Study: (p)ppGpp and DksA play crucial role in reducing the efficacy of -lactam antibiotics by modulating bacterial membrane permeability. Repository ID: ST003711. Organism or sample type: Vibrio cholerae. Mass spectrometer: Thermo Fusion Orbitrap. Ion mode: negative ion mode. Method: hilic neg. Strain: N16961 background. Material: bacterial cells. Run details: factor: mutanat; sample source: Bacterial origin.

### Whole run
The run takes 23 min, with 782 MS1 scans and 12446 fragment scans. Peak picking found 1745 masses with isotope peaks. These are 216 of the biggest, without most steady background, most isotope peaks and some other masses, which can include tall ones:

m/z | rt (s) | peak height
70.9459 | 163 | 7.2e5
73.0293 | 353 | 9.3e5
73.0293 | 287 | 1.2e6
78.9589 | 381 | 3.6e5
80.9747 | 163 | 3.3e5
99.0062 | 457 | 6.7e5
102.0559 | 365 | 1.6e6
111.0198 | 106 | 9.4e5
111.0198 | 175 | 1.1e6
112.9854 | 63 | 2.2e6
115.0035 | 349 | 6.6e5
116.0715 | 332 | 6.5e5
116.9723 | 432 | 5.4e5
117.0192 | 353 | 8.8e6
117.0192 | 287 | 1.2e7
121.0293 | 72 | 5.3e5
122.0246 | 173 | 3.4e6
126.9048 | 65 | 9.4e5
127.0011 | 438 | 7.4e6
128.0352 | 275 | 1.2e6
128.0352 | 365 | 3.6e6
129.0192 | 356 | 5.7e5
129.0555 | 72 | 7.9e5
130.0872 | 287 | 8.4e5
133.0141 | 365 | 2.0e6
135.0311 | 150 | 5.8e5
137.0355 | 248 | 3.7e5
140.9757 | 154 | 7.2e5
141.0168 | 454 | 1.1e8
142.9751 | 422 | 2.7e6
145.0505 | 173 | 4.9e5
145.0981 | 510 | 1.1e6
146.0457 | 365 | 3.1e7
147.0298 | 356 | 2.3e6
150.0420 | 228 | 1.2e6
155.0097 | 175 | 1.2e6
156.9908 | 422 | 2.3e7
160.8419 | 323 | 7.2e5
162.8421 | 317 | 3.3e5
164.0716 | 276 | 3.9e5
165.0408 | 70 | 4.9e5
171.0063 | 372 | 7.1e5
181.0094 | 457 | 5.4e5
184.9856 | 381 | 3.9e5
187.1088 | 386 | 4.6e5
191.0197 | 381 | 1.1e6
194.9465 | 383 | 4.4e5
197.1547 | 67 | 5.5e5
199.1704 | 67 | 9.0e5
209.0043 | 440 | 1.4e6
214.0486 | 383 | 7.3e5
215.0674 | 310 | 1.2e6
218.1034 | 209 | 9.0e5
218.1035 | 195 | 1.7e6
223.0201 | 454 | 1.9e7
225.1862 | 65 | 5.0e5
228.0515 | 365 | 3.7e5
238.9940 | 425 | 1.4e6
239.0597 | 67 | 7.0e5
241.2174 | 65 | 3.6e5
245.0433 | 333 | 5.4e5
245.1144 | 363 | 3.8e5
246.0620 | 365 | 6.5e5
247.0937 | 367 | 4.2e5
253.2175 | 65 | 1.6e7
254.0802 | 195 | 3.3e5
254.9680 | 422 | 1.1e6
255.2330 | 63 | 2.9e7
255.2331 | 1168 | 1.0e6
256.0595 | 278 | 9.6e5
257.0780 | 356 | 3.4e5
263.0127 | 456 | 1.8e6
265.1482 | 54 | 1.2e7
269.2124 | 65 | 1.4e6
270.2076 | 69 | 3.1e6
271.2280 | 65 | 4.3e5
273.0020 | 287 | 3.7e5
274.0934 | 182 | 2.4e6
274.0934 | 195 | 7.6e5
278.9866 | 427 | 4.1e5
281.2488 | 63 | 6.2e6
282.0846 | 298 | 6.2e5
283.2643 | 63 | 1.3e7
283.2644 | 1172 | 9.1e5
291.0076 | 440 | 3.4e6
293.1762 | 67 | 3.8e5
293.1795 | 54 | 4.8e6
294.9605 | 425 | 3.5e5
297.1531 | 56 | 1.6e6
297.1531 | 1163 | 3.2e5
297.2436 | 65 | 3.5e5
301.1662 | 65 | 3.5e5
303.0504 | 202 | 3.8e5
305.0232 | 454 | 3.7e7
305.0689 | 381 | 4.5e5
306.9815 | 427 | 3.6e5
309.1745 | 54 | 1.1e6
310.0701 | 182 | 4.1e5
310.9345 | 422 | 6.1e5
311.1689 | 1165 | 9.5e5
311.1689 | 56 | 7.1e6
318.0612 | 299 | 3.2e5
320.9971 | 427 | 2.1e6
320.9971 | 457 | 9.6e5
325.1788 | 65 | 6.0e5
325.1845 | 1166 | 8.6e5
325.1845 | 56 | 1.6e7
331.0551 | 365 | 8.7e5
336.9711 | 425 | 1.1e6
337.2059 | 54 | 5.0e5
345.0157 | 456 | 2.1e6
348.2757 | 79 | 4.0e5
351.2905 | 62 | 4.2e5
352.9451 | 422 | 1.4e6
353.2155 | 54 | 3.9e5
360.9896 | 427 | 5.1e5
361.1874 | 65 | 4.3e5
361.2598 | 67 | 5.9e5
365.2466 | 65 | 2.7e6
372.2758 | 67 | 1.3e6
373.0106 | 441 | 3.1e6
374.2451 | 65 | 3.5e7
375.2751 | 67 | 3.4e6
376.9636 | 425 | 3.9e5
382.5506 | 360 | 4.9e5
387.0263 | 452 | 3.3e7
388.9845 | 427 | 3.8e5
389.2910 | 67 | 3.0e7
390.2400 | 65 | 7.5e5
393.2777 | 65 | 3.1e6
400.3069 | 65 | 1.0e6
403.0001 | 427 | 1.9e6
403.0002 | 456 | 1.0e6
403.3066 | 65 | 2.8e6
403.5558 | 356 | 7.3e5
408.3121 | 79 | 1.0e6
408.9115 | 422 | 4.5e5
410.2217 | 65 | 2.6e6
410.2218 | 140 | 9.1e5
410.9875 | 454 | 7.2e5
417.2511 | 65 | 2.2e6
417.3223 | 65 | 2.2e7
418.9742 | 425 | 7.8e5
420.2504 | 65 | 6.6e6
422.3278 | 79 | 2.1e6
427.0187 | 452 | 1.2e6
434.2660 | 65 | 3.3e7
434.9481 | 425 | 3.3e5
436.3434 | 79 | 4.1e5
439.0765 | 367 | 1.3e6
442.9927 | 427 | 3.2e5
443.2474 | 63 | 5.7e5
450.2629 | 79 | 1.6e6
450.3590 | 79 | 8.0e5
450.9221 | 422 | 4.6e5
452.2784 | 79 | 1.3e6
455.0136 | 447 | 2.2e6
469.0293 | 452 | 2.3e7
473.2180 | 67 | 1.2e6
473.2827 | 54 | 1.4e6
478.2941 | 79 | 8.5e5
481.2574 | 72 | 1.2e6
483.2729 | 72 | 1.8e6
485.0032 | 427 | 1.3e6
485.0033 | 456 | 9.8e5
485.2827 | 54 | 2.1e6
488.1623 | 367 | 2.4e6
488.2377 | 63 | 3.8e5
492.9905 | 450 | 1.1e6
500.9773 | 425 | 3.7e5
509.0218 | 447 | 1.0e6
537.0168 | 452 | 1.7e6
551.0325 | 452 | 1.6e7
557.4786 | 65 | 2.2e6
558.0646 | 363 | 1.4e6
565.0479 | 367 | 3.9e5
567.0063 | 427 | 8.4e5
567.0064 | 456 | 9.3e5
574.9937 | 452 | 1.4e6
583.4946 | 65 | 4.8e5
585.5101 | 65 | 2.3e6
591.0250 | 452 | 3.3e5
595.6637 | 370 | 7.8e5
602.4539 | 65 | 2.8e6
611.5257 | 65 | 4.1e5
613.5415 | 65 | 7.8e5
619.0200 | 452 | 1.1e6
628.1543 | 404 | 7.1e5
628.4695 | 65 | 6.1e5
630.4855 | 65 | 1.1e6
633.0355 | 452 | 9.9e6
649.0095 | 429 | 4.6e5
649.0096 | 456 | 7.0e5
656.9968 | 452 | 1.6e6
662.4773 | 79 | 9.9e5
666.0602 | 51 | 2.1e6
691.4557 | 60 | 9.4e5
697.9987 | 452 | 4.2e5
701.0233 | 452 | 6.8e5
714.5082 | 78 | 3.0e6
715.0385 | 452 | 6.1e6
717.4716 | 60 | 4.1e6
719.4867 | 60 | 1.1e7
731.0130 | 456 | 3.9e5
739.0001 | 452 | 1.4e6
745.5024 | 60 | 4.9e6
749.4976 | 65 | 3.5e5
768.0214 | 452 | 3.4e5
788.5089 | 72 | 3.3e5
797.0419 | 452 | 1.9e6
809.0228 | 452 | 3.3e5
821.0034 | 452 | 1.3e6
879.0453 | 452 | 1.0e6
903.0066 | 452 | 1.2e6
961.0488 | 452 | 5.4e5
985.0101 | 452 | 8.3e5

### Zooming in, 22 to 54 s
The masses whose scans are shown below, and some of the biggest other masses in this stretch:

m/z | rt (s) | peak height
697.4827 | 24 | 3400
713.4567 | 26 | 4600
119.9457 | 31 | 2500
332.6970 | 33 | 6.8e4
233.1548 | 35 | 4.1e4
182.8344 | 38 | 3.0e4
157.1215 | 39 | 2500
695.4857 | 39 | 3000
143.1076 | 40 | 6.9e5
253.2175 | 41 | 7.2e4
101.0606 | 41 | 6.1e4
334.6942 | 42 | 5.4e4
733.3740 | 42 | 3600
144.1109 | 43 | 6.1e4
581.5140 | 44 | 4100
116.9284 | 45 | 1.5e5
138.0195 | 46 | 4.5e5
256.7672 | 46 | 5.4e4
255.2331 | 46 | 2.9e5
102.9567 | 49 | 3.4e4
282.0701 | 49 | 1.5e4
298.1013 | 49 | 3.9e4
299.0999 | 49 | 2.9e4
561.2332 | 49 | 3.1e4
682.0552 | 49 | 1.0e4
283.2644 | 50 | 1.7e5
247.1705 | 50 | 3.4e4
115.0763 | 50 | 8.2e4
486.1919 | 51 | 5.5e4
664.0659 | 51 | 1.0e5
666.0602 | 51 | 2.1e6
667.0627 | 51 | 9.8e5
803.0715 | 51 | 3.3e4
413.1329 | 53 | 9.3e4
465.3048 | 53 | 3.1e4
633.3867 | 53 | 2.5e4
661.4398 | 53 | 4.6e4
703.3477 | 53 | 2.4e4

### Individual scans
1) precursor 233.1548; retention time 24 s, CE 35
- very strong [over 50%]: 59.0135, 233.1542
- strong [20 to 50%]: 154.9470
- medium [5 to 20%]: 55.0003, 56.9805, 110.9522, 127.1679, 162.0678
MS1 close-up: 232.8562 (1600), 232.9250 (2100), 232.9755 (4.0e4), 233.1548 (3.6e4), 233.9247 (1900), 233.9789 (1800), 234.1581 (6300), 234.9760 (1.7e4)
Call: Best ion formula, uncertain: C15H21O2-. (p = 0.82) The spectrum may be mixed.
Assigned peaks: 59.0135 = C2H3O2-; 162.0678 = C10H10O2-•; 233.1542 = precursor

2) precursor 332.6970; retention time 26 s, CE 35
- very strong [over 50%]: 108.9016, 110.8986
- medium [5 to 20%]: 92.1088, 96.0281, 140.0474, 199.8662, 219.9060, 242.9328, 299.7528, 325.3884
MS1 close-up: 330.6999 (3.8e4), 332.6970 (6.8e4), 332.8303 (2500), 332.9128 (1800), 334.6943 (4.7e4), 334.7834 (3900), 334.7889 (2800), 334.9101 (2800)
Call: Likely inorganic or metal-containing ion. (p = 0.65)

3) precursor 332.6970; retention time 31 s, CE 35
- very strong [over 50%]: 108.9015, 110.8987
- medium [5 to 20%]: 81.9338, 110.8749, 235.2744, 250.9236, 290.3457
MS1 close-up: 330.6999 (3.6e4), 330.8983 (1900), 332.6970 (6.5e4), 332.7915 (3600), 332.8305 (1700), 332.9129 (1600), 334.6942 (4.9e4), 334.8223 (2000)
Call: Likely inorganic or metal-containing ion. A better scan would help confirm this. (p = 0.78)

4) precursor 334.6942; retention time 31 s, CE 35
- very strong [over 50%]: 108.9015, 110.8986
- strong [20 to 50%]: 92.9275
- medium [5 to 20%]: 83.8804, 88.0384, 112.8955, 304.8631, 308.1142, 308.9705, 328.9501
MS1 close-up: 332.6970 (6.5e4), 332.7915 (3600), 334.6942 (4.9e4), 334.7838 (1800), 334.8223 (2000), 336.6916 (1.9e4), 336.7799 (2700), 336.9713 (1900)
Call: Likely inorganic or metal-containing ion. (p = 0.80)

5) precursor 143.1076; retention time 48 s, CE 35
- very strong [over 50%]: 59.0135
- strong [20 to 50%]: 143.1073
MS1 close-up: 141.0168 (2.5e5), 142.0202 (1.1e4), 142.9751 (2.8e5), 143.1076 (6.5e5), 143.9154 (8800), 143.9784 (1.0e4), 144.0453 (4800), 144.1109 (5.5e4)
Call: Ion C8H15O2-, likely [M-H]- of C8H16O2; structure open. (p = 0.79).
Assigned peaks: 59.0135 = C2H3O2- loss of C6H12; 143.1073 = precursor
Ranked candidates for C8H16O2 [M-H]-: Hexyl acetate, CCCCCCOC(C)=O: 9%; octanoate, CCCCCCCC(=O)O: 9%; none of these: 82%

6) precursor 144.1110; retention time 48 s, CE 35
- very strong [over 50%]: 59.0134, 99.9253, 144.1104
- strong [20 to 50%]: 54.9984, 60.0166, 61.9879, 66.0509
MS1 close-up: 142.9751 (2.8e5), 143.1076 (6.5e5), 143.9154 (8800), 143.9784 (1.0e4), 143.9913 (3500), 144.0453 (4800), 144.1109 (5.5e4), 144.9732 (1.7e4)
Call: Best ion formula, uncertain: C8H15O2-. What was isolated is the M+1 isotope of that ion.

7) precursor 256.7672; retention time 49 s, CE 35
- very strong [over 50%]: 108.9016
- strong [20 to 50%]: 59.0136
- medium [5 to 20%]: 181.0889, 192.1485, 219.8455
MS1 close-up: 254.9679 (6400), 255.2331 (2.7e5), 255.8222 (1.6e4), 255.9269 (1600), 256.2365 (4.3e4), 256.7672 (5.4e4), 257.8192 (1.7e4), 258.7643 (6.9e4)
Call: Likely inorganic or metal-containing ion. A better scan would help confirm this. (p = 0.78)

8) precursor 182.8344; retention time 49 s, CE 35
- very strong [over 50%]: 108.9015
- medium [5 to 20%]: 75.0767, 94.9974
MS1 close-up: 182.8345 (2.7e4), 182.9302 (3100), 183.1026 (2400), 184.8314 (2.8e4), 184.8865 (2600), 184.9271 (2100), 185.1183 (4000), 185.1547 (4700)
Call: Likely inorganic or metal-containing ion. A better scan would help confirm this. (p = 0.78)

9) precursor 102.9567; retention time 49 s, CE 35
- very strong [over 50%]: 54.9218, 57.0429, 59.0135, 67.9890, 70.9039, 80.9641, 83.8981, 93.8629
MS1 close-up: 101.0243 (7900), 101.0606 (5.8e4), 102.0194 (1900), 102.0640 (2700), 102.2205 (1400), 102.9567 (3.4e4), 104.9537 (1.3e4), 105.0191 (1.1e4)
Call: Likely inorganic or metal-containing ion. (p = 0.65)

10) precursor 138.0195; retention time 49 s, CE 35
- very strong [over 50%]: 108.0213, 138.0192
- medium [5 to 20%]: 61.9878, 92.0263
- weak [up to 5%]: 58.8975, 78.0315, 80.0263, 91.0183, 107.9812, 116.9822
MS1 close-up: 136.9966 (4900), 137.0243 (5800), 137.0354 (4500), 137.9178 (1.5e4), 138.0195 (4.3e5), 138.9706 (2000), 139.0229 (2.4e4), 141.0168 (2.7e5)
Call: Composition C6H4NO3-; not identified further.

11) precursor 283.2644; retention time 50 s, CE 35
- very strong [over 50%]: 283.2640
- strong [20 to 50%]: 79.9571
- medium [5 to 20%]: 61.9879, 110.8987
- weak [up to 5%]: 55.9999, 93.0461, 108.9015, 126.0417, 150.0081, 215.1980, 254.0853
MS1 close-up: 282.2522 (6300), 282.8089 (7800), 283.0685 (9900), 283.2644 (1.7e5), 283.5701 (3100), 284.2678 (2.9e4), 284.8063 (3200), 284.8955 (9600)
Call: Best ion formula, uncertain: C18H35O2-.

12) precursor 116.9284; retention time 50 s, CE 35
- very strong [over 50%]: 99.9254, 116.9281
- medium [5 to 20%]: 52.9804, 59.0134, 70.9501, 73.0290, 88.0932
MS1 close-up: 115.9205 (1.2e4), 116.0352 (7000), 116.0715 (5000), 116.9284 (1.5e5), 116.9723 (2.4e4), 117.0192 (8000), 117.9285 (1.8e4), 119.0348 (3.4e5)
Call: No confident match or formula.

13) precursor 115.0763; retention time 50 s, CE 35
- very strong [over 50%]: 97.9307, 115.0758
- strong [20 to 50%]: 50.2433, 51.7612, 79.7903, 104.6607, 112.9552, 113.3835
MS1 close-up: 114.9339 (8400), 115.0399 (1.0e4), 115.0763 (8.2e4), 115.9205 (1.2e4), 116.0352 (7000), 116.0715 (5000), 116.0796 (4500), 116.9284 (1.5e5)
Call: Best ion formula, uncertain: C6H11O2-. A better scan would help confirm this. Some main peaks are unassigned, so the spectrum may be mixed.

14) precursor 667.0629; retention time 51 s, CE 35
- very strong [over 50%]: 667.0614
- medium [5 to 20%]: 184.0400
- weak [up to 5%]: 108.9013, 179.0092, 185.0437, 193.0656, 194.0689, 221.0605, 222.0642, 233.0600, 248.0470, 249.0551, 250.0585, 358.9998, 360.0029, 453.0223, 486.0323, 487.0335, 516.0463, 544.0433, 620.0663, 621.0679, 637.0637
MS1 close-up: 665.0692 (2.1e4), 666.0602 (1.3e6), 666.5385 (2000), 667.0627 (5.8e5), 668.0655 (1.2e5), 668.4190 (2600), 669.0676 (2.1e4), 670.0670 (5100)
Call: Formula candidates: C17H24N4O22P-, score 0.13.

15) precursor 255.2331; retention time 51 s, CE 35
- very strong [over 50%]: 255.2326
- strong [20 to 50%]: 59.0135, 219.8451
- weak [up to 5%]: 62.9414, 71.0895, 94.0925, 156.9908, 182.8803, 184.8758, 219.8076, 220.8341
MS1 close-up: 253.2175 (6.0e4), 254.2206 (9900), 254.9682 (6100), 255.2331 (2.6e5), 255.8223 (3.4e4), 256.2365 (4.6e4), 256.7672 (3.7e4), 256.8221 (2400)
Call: Ion C16H31O2-, likely [M-H]- of C16H32O2; structure open.

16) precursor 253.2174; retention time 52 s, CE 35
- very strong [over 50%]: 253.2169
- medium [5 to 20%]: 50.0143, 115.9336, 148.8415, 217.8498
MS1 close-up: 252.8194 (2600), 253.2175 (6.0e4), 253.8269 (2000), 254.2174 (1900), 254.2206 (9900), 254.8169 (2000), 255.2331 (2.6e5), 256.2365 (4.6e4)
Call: Best ion formula, uncertain: C16H29O2-.

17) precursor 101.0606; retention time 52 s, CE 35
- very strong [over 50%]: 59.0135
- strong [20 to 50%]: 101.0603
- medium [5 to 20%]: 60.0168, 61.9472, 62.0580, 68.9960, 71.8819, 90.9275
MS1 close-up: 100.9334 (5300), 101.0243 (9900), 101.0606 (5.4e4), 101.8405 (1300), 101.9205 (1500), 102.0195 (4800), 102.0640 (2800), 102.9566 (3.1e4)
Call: Ion C5H9O2-, likely [M-H]- of C5H10O2; structure open. A better scan would help confirm this. (p = 0.80).
Assigned peaks: 59.0135 = C2H3O2- loss of C3H6; 101.0603 = precursor

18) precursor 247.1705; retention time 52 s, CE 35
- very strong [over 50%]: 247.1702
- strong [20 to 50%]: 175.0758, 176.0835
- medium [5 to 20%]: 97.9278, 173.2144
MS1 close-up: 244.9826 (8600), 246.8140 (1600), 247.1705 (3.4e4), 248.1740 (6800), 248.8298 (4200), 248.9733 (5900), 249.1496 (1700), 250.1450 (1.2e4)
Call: Ion C16H23O2-, likely [M-H]- of C16H24O2; structure open. (p = 0.89).
Assigned peaks: 175.0758 = C11H11O2- loss of C5H12; 176.0835 = C11H12O2-•; 247.1702 = precursor
Ranked candidates for C16H24O2 [M-H]-: 2,5-bis(2-methylbutan-2-yl)cyclohexa-2,5-diene-1,4-dione, CCC(C)(C)C1=CC(=O)C(C(C)(C)CC)=CC1=O: 18%; Cc1cc(C(C)(C)CC(C)(C)C)cc(C=O)c1O: 6%; none of these: 76%

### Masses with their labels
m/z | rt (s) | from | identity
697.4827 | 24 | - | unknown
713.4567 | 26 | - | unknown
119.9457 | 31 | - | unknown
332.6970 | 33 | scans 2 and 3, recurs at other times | probably an inorganic or metal-containing ion (perhaps background, or a peak's tail)
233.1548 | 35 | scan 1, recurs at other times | tentatively C15H21O2- (the spectrum may be mixed) (perhaps background, or a peak's tail)
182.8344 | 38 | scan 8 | probably an inorganic or metal-containing ion
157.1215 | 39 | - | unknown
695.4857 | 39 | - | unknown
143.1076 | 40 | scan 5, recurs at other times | probably C8H16O2 [M-H]- (perhaps background, or a peak's tail)
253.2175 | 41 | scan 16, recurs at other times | tentatively C16H29O2- (perhaps background, or a peak's tail)
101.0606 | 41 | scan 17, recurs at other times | probably C5H10O2 [M-H]- (perhaps background, or a peak's tail)
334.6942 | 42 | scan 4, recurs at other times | probably an inorganic or metal-containing ion (perhaps background, or a peak's tail)
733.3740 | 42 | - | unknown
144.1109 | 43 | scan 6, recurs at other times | perhaps an isotope peak of C8H15O2- (perhaps background, or a peak's tail)
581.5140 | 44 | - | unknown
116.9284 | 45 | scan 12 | unknown
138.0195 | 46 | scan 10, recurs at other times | probably C6H4NO3- (perhaps background, or a peak's tail)
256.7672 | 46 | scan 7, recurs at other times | probably an inorganic or metal-containing ion (perhaps background, or a peak's tail)
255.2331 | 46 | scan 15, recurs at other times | probably C16H32O2 [M-H]- (perhaps background, or a peak's tail)
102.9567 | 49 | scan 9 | probably an inorganic or metal-containing ion
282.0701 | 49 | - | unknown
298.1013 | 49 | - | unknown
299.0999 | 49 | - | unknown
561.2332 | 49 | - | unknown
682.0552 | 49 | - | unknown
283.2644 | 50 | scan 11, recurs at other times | tentatively C18H35O2- (perhaps background, or a peak's tail)
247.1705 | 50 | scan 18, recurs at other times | probably C16H24O2 [M-H]- (perhaps background, or a peak's tail)
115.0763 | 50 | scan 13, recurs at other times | tentatively C6H11O2- (the spectrum may be mixed) (perhaps background, or a peak's tail)
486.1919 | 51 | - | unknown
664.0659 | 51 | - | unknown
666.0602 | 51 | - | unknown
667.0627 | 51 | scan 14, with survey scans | probably an isotope peak of 666.0602
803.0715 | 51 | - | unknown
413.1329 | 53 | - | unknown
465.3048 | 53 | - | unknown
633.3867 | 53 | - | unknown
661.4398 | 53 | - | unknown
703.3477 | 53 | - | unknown